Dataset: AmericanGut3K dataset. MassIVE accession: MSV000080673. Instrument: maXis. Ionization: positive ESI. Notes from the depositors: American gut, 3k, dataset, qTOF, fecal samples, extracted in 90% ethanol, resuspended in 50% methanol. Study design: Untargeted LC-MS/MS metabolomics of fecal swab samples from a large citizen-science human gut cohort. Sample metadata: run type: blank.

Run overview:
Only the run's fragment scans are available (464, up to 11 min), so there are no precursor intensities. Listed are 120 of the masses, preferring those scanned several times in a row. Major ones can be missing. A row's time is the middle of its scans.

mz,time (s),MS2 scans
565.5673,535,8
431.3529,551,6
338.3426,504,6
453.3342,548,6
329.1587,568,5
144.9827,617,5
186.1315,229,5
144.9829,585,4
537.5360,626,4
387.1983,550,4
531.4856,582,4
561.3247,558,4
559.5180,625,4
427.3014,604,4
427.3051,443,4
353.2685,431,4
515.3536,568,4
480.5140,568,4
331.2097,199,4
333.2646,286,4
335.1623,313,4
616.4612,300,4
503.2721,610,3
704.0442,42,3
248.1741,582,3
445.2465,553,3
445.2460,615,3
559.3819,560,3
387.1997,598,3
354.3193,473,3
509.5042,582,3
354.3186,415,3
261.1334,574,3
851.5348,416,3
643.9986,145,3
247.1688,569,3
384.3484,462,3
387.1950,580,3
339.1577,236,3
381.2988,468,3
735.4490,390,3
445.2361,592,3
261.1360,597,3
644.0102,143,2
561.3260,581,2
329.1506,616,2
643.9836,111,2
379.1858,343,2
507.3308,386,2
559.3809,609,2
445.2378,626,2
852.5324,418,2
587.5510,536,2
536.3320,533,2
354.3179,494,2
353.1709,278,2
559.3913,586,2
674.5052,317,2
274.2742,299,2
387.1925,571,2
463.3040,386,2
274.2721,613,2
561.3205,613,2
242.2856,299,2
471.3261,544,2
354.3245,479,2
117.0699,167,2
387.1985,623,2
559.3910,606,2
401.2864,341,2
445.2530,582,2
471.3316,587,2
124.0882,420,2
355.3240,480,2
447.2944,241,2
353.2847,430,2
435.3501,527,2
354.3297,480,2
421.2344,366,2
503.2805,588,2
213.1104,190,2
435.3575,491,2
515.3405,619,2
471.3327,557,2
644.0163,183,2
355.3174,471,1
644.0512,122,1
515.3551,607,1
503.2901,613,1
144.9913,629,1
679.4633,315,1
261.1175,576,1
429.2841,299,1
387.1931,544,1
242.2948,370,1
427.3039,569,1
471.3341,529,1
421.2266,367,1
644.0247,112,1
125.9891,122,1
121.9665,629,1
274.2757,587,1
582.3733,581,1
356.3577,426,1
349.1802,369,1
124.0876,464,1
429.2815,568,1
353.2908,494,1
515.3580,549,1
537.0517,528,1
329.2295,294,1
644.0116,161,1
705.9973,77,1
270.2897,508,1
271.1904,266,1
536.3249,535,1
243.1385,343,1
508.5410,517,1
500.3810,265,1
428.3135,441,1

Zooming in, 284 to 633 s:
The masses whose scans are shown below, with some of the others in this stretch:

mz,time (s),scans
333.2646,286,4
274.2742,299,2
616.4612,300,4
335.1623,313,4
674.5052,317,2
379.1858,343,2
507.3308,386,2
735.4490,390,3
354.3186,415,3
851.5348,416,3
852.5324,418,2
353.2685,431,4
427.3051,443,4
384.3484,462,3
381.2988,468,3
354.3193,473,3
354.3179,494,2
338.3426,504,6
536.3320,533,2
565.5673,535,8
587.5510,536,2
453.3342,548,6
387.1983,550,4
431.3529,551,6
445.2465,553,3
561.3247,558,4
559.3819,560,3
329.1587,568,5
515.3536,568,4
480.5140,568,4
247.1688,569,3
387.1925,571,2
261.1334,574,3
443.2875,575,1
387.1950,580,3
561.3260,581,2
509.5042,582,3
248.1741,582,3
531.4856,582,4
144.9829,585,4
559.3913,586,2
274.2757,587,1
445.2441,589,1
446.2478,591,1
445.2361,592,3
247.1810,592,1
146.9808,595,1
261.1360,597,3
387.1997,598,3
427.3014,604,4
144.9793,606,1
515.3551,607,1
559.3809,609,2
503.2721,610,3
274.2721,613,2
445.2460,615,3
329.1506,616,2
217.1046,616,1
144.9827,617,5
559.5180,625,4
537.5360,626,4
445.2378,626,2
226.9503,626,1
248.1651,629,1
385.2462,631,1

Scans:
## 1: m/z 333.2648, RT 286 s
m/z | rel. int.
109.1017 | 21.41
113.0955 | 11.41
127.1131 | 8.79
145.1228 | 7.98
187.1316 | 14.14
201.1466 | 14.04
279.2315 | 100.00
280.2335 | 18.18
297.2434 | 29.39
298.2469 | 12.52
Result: Likely formula C18H36O5 ([M+H]+, ion C18H37O5+). Confidence 0.94. Class: Fatty Acyls.
Peak formulas, by exact mass: 109.1017: C8H13+ | 113.0955: C7H13O+ | 145.1228: C8H17O2+ | 187.1316: C10H19O3+ | 279.2315: C18H31O2+ | 297.2434: C18H33O3+
Chance of each structure for C18H36O5 [M+H]+: 10,11,12-trihydroxyoctadecanoic acid, CCCCCCC(O)C(O)C(O)CCCCCCCCC(=O)O, p=9% | 9,11,12-trihydroxyoctadecanoic acid, CCCCCCC(O)C(O)CC(O)CCCCCCCC(=O)O, p=4% | 9,10,12-trihydroxyoctadecanoic acid, CCCCCCC(O)CC(O)C(O)CCCCCCCC(=O)O, p=4% | Isophloionolic acid, O=C(O)CCCCCCCC(O)C(O)CCCCCCCCO, p=3% | not listed, p=80%

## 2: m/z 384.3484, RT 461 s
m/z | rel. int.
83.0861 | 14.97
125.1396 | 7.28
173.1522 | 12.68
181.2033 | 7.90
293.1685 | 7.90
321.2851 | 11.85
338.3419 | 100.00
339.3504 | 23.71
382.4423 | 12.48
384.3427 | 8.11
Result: The ion is C23H46NO3+. Confidence 0.93.
Peak formulas, by exact mass: 83.0861: C6H11+ | 173.1522: C10H21O2+ | 338.3419: C22H44NO+ | 384.3427: precursor

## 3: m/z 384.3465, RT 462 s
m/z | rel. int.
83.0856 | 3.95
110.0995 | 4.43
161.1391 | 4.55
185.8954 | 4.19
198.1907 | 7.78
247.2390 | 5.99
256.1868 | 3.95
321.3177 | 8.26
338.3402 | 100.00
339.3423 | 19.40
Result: The ion is C23H46NO3+. Confidence 0.99.
Peak formulas, by exact mass: 338.3402: C22H44NO+

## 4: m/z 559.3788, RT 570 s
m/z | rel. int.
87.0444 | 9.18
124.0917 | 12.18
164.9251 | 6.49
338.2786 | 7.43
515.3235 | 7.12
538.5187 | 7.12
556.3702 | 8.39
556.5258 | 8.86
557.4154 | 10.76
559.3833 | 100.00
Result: Low-mass fragments fit 87.0444 C4H7O2+.

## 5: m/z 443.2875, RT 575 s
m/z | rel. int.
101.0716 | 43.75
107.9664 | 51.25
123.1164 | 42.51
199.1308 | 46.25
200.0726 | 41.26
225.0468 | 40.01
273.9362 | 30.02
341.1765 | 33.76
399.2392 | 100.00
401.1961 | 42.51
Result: Low-mass fragments fit 123.1164 C9H15+, 101.0716 C4H9N2O+.

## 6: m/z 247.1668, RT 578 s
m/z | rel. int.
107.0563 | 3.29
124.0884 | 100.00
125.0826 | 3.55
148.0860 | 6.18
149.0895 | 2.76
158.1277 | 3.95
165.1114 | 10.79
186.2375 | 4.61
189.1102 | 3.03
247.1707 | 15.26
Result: Tentative composition C12H19N6+. This scan alone may not settle the call.

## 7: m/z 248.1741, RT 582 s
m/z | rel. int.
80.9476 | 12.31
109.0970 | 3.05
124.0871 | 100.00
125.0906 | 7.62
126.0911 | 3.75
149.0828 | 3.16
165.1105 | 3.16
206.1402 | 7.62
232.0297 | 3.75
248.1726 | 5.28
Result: Tentative composition C16H23O2+. What was isolated is the M+1 isotope of that ion. Confidence 0.54.

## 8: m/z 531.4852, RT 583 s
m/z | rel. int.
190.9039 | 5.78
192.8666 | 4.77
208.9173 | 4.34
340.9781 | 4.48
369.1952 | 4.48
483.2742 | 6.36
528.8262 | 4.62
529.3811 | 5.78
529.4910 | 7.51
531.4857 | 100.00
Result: Tentative composition C32H64N2NaO2+. Another ion of the same compound would help confirm this.

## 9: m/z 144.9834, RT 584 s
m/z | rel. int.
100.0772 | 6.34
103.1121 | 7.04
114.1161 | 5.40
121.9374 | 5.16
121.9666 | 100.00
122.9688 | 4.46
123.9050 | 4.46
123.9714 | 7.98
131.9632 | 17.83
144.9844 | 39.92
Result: Likely inorganic or metal-containing ion. Confidence 0.80.

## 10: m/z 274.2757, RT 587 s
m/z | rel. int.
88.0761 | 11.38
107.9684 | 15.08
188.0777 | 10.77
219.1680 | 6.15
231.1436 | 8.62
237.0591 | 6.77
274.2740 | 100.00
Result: Tentative composition C16H36NO2+. This scan alone may not settle the call.

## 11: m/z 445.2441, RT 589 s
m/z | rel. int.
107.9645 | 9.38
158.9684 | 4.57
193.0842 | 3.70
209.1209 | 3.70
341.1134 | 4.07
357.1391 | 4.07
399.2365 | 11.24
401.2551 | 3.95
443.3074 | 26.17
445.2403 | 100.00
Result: Losses from the precursor: CO2 to 401.2551, CH2O2 to 399.2365.

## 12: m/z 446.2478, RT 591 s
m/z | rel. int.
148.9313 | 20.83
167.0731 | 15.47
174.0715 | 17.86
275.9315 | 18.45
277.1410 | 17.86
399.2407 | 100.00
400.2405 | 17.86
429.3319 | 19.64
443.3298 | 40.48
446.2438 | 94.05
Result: Losses from the precursor: CH2O2 to 400.2405.

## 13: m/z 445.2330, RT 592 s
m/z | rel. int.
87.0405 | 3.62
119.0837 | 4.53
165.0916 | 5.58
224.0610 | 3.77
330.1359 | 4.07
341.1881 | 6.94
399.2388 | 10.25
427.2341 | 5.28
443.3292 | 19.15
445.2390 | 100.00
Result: Low-mass fragments fit 165.0916 C10H13O2+.

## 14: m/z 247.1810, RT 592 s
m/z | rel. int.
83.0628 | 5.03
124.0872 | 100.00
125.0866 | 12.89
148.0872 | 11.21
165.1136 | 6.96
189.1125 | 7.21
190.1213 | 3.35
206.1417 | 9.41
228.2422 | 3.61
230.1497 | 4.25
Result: [M+H]+ of C15H22N2O; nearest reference CC(=O)NCCCCNCC=Cc1ccccc1, or a close isomer.
Peak formulas, by exact mass: 148.0872: C10H12O+•

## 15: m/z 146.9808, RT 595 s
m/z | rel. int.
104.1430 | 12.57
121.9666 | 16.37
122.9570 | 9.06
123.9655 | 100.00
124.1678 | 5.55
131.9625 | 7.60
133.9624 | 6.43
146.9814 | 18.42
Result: Likely inorganic or metal-containing ion. Confidence 0.80.

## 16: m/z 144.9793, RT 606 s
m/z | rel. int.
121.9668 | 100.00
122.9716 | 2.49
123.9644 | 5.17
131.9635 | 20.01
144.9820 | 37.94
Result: Likely inorganic or metal-containing ion. Confidence 0.80.

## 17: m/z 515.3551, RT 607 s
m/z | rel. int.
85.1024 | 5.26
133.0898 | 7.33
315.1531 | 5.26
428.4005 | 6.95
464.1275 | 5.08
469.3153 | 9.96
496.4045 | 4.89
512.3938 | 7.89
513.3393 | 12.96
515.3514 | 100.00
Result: No confident match or formula.

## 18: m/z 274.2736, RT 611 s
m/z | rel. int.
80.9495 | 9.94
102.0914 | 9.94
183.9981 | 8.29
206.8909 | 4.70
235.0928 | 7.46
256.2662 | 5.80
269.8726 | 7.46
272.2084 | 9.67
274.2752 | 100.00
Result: Tentative composition C16H36NO2+.

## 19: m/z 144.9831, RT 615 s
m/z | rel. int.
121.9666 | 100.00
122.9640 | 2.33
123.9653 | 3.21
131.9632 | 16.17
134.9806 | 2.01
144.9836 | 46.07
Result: Likely inorganic or metal-containing ion. Confidence 0.80.

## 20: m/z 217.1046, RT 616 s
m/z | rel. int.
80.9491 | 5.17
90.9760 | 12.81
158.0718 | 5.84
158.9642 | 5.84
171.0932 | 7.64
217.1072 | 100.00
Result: Likely inorganic or metal-containing ion. This scan alone may not settle the call. Confidence 0.77.

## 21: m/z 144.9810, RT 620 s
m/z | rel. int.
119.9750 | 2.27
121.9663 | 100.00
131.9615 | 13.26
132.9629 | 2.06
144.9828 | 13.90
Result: Likely inorganic or metal-containing ion. Confidence 0.80.

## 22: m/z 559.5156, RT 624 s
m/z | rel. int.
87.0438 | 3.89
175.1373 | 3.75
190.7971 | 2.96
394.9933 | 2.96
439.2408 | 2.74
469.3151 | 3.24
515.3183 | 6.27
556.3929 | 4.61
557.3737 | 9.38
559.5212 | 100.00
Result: Low-mass fragments fit 87.0438 C4H7O2+.

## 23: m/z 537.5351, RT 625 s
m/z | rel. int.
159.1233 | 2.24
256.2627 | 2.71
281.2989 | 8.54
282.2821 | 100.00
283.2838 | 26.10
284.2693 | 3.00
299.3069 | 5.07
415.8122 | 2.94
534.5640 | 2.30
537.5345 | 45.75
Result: The ion is C34H69N2O2+. This scan alone may not settle the call. Much of the strong signal is not assigned to this ion.

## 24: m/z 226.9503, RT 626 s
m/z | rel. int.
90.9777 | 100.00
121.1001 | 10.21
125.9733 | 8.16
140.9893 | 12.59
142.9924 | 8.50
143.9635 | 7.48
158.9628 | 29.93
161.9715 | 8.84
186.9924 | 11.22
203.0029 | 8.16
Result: Likely salt cluster ion. Confidence 0.80.

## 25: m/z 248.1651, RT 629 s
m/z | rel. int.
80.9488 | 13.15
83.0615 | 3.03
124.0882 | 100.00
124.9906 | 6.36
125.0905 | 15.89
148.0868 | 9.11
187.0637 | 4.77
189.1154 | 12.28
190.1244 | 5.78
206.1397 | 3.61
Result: Ranked ion formulas (unconfirmed): C15H22NO2+, score 0.41.

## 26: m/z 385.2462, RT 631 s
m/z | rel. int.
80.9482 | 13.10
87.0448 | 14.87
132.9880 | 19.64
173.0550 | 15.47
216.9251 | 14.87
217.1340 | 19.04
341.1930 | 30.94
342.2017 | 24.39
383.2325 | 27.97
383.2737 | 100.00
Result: Low-mass fragments fit 173.0550 C6H9N2O4+, 87.0448 C4H7O2+.

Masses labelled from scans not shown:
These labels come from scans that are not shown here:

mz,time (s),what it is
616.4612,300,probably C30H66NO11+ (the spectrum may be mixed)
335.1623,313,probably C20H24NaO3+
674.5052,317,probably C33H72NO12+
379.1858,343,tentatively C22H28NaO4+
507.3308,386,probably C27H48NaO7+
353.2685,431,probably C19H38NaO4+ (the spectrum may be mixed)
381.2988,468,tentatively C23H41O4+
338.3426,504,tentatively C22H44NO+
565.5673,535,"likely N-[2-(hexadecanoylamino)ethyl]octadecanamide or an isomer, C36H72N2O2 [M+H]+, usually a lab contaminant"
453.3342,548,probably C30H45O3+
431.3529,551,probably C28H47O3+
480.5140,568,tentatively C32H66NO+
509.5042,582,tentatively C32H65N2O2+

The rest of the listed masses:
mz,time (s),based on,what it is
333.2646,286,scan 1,probably C18H36O5 [M+H]+
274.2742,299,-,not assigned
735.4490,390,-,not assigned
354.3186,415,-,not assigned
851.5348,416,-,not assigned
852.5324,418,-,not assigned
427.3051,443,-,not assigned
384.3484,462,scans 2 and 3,C23H46NO3+
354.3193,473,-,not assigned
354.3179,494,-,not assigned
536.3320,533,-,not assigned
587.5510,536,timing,"probably [M+Na]+ of the molecule that gives 565.5673 (likely N-[2-(hexadecanoylamino)ethyl]octadecanamide or an isomer), usually a lab contaminant"
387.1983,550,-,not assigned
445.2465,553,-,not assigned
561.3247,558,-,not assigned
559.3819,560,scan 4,not assigned
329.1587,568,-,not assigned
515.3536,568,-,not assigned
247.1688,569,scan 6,tentatively C12H19N6+
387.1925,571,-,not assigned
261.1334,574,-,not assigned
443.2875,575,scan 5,not assigned
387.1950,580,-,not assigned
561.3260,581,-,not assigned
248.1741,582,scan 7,perhaps an isotope peak of C16H23O2+
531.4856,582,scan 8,tentatively C32H64N2NaO2+
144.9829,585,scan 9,probably an inorganic or metal-containing ion
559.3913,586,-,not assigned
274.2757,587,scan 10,tentatively C16H36NO2+
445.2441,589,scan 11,not assigned
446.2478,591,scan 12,not assigned
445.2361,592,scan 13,not assigned
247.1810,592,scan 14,"tentatively CC(=O)NCCCCNCC=Cc1ccccc1 or an isomer, C15H22N2O [M+H]+"
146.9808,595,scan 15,probably an inorganic or metal-containing ion
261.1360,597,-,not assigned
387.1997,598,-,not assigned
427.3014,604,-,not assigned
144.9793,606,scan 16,probably an inorganic or metal-containing ion
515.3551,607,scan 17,not assigned
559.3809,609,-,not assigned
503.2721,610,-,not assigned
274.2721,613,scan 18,tentatively C16H36NO2+
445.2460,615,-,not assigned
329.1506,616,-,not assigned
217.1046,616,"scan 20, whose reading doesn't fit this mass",not assigned
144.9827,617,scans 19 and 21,probably an inorganic or metal-containing ion
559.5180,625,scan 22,not assigned
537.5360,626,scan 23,probably C34H69N2O2+ (the spectrum may be mixed)
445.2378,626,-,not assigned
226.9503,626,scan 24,probably a salt cluster ion
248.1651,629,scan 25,not assigned
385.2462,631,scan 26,not assigned

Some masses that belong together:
- At 535 s, 2 masses probably come from one molecule, likely N-[2-(hexadecanoylamino)ethyl]octadecanamide or an isomer (C36H72N2O2), usually a lab contaminant: 565.5673 [M+H]+ and 587.5510 [M+Na]+.